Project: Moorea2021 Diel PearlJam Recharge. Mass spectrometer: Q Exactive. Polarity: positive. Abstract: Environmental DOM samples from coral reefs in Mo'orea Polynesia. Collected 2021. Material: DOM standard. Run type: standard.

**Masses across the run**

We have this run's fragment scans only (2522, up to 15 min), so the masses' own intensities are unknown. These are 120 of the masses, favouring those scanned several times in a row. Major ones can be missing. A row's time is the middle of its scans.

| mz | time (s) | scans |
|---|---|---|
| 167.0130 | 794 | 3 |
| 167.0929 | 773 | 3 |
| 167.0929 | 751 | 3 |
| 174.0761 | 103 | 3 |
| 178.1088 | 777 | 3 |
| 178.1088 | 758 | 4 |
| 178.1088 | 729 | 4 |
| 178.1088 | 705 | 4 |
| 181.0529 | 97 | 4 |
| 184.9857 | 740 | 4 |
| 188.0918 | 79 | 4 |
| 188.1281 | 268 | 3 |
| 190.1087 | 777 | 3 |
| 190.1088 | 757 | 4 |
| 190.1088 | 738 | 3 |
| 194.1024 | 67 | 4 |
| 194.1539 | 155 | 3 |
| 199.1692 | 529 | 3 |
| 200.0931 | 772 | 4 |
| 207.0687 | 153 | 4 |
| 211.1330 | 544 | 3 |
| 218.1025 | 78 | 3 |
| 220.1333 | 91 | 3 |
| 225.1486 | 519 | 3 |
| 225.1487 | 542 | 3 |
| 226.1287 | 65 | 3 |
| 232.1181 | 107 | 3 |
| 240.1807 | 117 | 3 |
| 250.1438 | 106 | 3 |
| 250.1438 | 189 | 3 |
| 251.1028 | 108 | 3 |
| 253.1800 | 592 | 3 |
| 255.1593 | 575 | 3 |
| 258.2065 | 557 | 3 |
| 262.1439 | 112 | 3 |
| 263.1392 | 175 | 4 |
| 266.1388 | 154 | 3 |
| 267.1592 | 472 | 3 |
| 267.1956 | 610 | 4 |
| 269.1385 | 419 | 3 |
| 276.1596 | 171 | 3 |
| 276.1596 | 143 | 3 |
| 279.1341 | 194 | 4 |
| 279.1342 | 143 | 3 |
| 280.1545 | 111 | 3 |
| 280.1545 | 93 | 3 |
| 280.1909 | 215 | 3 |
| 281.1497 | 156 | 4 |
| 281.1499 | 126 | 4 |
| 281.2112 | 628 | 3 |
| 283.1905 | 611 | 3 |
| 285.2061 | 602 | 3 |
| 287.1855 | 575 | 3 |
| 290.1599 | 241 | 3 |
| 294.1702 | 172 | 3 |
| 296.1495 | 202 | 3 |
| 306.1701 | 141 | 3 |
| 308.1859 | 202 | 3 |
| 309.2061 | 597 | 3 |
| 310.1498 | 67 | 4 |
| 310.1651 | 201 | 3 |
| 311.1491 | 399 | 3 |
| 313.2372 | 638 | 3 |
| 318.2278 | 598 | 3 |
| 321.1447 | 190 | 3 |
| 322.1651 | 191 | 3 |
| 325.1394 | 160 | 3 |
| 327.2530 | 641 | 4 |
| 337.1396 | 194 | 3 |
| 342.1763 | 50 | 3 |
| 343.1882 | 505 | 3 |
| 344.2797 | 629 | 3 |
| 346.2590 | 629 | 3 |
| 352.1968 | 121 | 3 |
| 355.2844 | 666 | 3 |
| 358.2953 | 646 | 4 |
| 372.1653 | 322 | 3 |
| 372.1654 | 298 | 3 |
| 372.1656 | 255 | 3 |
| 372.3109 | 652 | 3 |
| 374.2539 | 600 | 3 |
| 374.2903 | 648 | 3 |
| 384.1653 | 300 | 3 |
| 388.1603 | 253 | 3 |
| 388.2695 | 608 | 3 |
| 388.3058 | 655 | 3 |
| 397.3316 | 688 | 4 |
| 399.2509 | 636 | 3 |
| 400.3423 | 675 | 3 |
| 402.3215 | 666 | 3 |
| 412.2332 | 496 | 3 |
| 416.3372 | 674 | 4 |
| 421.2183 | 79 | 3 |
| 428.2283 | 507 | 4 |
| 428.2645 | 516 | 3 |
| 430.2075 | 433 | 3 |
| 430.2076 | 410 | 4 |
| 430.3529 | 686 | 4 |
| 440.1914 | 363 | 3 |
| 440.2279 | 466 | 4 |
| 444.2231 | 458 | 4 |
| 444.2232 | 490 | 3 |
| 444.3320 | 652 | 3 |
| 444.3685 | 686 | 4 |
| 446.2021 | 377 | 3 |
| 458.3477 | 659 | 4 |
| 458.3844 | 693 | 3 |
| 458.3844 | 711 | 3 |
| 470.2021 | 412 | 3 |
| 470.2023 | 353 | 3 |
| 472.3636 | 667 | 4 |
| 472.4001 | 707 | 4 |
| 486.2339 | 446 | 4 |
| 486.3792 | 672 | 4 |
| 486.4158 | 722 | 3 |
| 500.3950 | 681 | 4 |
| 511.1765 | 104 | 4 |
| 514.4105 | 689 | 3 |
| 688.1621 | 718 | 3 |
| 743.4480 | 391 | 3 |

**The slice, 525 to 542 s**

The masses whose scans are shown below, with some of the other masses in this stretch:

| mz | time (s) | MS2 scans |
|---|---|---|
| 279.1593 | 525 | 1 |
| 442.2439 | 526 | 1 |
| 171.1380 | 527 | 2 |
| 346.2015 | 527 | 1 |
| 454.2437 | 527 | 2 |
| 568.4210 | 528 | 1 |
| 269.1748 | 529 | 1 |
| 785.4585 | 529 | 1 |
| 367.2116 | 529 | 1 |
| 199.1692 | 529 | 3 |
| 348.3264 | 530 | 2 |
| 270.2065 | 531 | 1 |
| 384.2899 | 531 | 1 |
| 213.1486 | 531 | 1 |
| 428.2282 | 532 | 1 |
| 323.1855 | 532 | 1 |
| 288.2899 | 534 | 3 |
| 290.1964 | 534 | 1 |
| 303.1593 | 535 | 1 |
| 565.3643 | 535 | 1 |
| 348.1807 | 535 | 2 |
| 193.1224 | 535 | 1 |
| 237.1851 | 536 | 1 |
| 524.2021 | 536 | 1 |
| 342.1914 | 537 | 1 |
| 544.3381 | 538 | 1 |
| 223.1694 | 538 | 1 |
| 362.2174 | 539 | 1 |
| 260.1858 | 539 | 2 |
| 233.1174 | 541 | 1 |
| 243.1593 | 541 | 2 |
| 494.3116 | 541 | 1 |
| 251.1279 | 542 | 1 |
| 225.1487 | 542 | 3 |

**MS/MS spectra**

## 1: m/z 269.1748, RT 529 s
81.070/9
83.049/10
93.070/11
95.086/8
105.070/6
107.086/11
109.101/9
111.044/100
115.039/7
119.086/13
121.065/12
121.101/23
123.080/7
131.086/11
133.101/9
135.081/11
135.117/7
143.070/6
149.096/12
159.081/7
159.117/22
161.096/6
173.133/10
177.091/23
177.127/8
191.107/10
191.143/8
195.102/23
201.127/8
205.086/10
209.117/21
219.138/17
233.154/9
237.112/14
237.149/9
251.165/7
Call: Composition C15H25O4+; not identified further. Estimated probability 0.99.
Peaks: 81.070 C6H9+; 83.049 C5H7O+; 93.070 C7H9+; 95.086 C7H11+; 105.070 C8H9+; 107.086 C8H11+; 109.101 C8H13+; 111.044 C6H7O2+; 115.039 C5H7O3+; 119.086 C9H11+; 121.065 C8H9O+; 121.101 C9H13+; 123.080 C8H11O+; 131.086 C10H11+; 133.101 C10H13+; 135.081 C9H11O+; 135.117 C10H15+; 143.070 C7H11O3+; 149.096 C10H13O+; 159.117 C12H15+; 173.133 C13H17+; 177.127 C12H17O+ loss of C3H8O3; 191.107 C12H15O2+; 191.143 C13H19O+ loss of C2H6O3; 195.102 C11H15O3+ loss of C4H10O; 201.127 C14H17O+; 209.117 C12H17O3+ loss of C3H8O; 219.138 C14H19O2+; 233.154 C15H21O2+ loss of 2 H2O; 237.149 C14H21O3+ loss of CH4O; 251.165 C15H23O3+ loss of H2O

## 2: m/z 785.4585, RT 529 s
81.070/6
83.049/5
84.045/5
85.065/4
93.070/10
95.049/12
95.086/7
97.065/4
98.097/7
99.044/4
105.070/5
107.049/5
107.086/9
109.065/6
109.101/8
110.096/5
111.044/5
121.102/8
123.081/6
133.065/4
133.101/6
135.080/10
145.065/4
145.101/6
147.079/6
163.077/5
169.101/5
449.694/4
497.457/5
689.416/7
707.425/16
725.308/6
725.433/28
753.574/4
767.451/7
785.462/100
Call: Low-mass fragments fit 145.101 C11H13+, 135.080 C9H11O+, 133.101 C10H13+, 123.081 C8H11O+, 121.102 C9H13+, 111.044 C6H7O2+, 110.096 C7H12N+, 109.101 C8H13+, 109.065 C7H9O+, 107.086 C8H11+, 107.049 C7H7O+, 105.070 C8H9+, 99.044 C5H7O2+, 98.097 C6H12N+, 97.065 C6H9O+, 95.086 C7H11+, 95.049 C6H7O+, 93.070 C7H9+, 85.065 C5H9O+, 84.045 C4H6NO+, 83.049 C5H7O+, 81.070 C6H9+. Possible markers: 84.045 (glutamate or glutamine fragment). No formula scored well. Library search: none.

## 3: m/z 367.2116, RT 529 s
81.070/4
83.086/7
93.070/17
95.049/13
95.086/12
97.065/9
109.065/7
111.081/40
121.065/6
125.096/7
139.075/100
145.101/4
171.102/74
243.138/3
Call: Ion C20H31O6+, likely [M+H]+ of C20H30O6; structure open. Estimated probability 0.88.
Peaks: 83.086 C6H11+; 93.070 C7H9+; 95.049 C6H7O+; 95.086 C7H11+; 97.065 C6H9O+; 109.065 C7H9O+; 111.081 C7H11O+; 121.065 C8H9O+; 125.096 C8H13O+; 139.075 C8H11O2+; 145.101 C11H13+; 171.102 C9H15O3+

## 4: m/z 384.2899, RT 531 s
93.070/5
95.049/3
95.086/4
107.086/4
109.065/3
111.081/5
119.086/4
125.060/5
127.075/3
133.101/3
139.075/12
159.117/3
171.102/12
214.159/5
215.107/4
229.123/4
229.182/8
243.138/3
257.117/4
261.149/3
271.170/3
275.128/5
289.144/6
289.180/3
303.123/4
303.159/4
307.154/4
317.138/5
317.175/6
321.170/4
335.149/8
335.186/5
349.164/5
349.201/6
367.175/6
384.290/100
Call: Tentative composition C25H38NO2+. Estimated probability 0.80.
Peaks: 93.070 C7H9+; 95.049 C6H7O+; 95.086 C7H11+; 107.086 C8H11+; 109.065 C7H9O+; 111.081 C7H11O+; 119.086 C9H11+; 125.060 C7H9O2+; 127.075 C7H11O2+; 133.101 C10H13+; 139.075 C8H11O2+; 159.117 C12H15+; 214.159 C15H20N+; 215.107 C14H15O2+; 229.123 C15H17O2+; 229.182 C16H23N+•; 243.138 C16H19O2+; 271.170 C18H23O2+; 384.290 C25H38NO2+ precursor

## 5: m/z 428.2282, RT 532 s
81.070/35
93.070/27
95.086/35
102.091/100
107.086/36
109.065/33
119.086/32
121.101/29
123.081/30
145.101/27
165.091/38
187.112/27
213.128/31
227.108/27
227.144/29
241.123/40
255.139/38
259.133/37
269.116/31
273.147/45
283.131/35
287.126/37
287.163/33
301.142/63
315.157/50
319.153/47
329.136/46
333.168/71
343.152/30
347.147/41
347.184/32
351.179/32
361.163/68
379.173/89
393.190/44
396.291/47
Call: Composition C21H34NO8+; not identified further. This scan alone may not settle the call.

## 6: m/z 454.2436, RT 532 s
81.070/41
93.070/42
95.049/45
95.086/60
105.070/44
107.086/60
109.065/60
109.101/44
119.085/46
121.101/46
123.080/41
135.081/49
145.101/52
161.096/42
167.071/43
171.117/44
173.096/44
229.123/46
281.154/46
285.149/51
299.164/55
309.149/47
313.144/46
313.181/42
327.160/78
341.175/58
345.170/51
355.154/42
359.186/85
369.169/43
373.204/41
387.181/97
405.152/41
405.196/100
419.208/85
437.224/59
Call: Ion C23H36NO8+, likely [M+NH4]+ of C23H32O8; structure open. Estimated probability 0.98.
Peaks: 81.070 C6H9+; 93.070 C7H9+; 95.049 C6H7O+; 95.086 C7H11+; 105.070 C8H9+; 107.086 C8H11+; 109.065 C7H9O+; 109.101 C8H13+; 119.085 C9H11+; 121.101 C9H13+; 123.080 C8H11O+; 135.081 C9H11O+; 145.101 C11H13+; 161.096 C11H13O+; 167.071 C9H11O3+; 171.117 C13H15+; 173.096 C12H13O+; 229.123 C15H17O2+; 309.149 C20H21O3+; 313.181 C20H25O3+; 327.160 C20H23O4+; 341.175 C21H25O4+; 345.170 C20H25O5+; 355.154 C21H23O5+; 359.186 C21H27O5+; 369.169 C22H25O5+; 387.181 C22H27O6+

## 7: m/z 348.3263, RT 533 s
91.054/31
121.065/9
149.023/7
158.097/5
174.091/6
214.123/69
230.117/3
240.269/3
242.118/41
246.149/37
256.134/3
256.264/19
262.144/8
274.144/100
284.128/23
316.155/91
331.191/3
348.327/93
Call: Tentative composition C23H42NO+. This scan alone may not settle the call. Some main peaks are unassigned, so the spectrum may be mixed.

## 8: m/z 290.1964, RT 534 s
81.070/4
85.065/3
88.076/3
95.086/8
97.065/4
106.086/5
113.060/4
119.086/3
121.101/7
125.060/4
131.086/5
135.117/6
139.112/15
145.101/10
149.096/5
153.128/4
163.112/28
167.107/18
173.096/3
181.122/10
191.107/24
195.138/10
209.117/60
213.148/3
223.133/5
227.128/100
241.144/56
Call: Composition C14H28NO5+; not identified further. Estimated probability 1.00.
Peaks: 95.086 C7H11+; 97.065 C6H9O+; 121.101 C9H13+; 131.086 C10H11+; 135.117 C10H15+; 139.112 C9H15O+; 145.101 C11H13+; 149.096 C10H13O+; 163.112 C11H15O+; 181.122 C11H17O2+; 191.107 C12H15O2+; 195.138 C12H19O2+; 209.117 C12H17O3+; 223.133 C13H19O3+; 227.128 C12H19O4+; 241.144 C13H21O4+

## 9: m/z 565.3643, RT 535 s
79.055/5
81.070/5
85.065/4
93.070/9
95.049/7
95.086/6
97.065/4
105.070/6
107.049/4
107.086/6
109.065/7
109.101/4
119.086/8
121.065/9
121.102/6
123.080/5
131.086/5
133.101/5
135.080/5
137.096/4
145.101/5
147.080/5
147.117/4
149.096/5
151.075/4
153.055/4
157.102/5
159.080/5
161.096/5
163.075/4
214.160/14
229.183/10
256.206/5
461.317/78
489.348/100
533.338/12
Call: Losses from the precursor: CH4O to 533.338. Ranked ion formulas (unconfirmed): C34H49N2O5+ 0.61. Under C34H49N2O5+: assigned product ions: 533.338 C33H45N2O4+, 489.348 C32H45N2O2+, 461.317 C30H41N2O2+, 256.206 C18H26N+, 214.160 C15H20N+, 161.096 C11H13O+, 159.080 C11H11O+, 157.102 C12H13+, 153.055 C8H9O3+, 151.075 C9H11O2+, 149.096 C10H13O+, 147.117 C11H15+, 147.080 C10H11O+, 145.101 C11H13+, 137.096 C9H13O+, 135.080 C9H11O+, 133.101 C10H13+, 131.086 C10H11+, 123.080 C8H11O+, 121.102 C9H13+, 121.065 C8H9O+, 119.086 C9H11+, 109.101 C8H13+, 109.065 C7H9O+, 107.086 C8H11+, 105.070 C8H9+, 97.065 C6H9O+, 95.086 C7H11+, 95.049 C6H7O+, 93.070 C7H9+, 85.065 C5H9O+, 81.070 C6H9+, 79.055 C6H7+. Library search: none.

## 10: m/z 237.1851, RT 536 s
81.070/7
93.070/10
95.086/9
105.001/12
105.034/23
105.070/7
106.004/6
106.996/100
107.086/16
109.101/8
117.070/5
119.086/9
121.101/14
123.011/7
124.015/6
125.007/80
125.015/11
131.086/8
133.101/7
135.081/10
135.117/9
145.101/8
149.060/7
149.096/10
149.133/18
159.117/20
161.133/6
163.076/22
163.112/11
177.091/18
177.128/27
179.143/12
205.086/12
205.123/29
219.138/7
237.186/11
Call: Tentative composition C15H25O2+. Some main peaks are unassigned, so the spectrum may be mixed.

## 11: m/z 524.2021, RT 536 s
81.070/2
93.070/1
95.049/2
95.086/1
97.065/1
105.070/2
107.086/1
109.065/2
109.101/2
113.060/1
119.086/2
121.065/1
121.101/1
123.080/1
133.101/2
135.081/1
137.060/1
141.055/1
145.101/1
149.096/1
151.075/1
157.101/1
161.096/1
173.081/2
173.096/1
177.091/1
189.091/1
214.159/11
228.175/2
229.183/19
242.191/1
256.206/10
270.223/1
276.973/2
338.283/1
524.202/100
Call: Low-mass fragments fit 173.081 C8H13O4+, 161.096 C11H13O+, 157.101 C12H13+, 149.096 C10H13O+, 145.101 C11H13+, 141.055 C7H9O3+, 137.060 C8H9O2+, 135.081 C9H11O+, 133.101 C10H13+, 123.080 C8H11O+, 121.101 C9H13+, 121.065 C8H9O+, 119.086 C9H11+, 113.060 C6H9O2+, 109.101 C8H13+, 109.065 C7H9O+, 107.086 C8H11+, 105.070 C8H9+, 97.065 C6H9O+, 95.086 C7H11+, 95.049 C6H7O+, 93.070 C7H9+, 81.070 C6H9+. No formula scored well. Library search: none.

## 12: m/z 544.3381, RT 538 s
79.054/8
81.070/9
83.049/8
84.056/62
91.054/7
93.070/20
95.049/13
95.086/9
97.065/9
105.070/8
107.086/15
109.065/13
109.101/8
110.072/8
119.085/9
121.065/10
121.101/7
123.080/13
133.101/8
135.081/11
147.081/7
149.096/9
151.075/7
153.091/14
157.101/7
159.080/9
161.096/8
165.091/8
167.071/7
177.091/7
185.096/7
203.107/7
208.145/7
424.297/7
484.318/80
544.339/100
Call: Ion C30H46N3O6+, likely [M+H]+ of C30H45N3O6; structure open. Estimated probability 0.78.
Peaks: 79.054 C6H7+; 81.070 C6H9+; 83.049 C5H7O+; 84.056 C3H6N3+; 91.054 C7H7+; 93.070 C7H9+; 95.049 C6H7O+; 95.086 C7H11+; 97.065 C6H9O+; 105.070 C8H9+; 107.086 C8H11+; 109.065 C7H9O+; 109.101 C8H13+; 110.072 C5H8N3+; 119.085 C9H11+; 121.065 C8H9O+; 121.101 C9H13+; 123.080 C8H11O+; 133.101 C10H13+; 135.081 C9H11O+; 147.081 C10H11O+; 149.096 C10H13O+; 151.075 C9H11O2+; 153.091 C9H13O2+; 157.101 C12H13+; 159.080 C11H11O+; 161.096 C11H13O+; 165.091 C10H13O2+; 167.071 C9H11O3+; 177.091 C11H13O2+; 185.096 C13H13O+; 203.107 C13H15O2+; 208.145 C11H18N3O+; 424.297 C26H38N3O2+; 484.318 C28H42N3O4+ loss of C2H4O2; 544.339 C30H46N3O6+ precursor

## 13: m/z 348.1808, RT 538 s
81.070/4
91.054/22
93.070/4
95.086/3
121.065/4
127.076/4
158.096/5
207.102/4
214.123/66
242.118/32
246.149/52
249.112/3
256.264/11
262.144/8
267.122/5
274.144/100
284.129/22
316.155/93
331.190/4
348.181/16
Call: Ion C19H26NO5+, likely [M+H]+ of C19H25NO5; structure open. Estimated probability 0.98.
Peaks: 91.054 C7H7+; 158.096 C11H12N+; 214.123 C14H16NO+; 242.118 C15H16NO2+; 246.149 C15H20NO2+; 262.144 C15H20NO3+ loss of C4H6O2; 267.122 C14H19O5+ loss of C5H7N; 274.144 C16H20NO3+ loss of C3H6O2; 284.129 C17H18NO3+; 316.155 C18H22NO4+ loss of CH4O; 348.181 C19H26NO5+ precursor

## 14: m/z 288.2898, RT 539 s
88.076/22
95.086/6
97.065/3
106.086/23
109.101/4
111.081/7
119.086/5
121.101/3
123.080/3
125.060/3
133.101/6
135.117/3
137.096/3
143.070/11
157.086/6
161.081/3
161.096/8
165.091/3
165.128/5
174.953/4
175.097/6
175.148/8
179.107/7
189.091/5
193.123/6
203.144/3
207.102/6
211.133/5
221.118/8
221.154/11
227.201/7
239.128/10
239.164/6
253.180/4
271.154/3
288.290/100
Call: Tentative composition C17H38NO2+.

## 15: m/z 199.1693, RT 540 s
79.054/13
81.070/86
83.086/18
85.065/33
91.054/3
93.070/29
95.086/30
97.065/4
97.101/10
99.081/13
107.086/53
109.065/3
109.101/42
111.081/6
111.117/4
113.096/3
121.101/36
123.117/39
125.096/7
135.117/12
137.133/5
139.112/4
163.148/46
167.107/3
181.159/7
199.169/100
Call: Composition C12H23O2+; not identified further. Estimated probability 1.00.
Peaks: 79.054 C6H7+; 81.070 C6H9+; 83.086 C6H11+; 85.065 C5H9O+; 93.070 C7H9+; 95.086 C7H11+; 97.065 C6H9O+; 97.101 C7H13+; 99.081 C6H11O+; 107.086 C8H11+; 109.101 C8H13+ loss of C4H10O2; 111.081 C7H11O+ loss of C5H12O; 111.117 C8H15+ loss of C4H8O2; 121.101 C9H13+; 123.117 C9H15+ loss of C3H8O2; 125.096 C8H13O+ loss of C4H10O; 135.117 C10H15+; 137.133 C10H17+ loss of C2H6O2; 139.112 C9H15O+ loss of C3H8O; 163.148 C12H19+ loss of 2 H2O; 181.159 C12H21O+ loss of H2O; 199.169 C12H23O2+ precursor

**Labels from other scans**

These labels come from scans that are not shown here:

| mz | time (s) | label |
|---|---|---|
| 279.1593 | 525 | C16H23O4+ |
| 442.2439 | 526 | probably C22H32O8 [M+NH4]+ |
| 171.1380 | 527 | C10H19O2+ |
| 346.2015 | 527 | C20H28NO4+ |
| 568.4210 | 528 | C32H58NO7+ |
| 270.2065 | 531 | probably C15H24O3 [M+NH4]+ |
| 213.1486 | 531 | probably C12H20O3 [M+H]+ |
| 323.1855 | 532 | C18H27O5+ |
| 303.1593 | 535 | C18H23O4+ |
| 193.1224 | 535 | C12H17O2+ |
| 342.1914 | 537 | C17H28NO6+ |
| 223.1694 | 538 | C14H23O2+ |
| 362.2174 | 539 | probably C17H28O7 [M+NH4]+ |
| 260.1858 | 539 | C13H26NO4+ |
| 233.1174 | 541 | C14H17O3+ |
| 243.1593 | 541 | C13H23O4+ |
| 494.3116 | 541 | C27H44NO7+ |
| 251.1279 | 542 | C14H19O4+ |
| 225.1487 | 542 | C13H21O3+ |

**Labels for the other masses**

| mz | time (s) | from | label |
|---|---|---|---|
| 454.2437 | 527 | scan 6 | probably C23H32O8 [M+NH4]+ |
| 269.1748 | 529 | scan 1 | C15H25O4+ |
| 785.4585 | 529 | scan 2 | unknown |
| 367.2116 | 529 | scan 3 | probably C20H30O6 [M+H]+ |
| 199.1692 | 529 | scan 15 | C12H23O2+ |
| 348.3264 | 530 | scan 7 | tentatively C23H42NO+ (the spectrum may be mixed) |
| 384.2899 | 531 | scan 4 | tentatively C25H38NO2+ |
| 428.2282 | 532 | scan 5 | probably C21H34NO8+ |
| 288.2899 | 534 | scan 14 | tentatively C17H38NO2+ |
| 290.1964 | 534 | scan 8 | C14H28NO5+ |
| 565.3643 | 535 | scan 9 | unknown |
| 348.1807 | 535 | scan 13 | probably C19H25NO5 [M+H]+ |
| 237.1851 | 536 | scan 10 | tentatively C15H25O2+ (the spectrum may be mixed) |
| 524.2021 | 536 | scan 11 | unknown |
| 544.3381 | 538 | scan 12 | probably C30H45N3O6 [M+H]+ |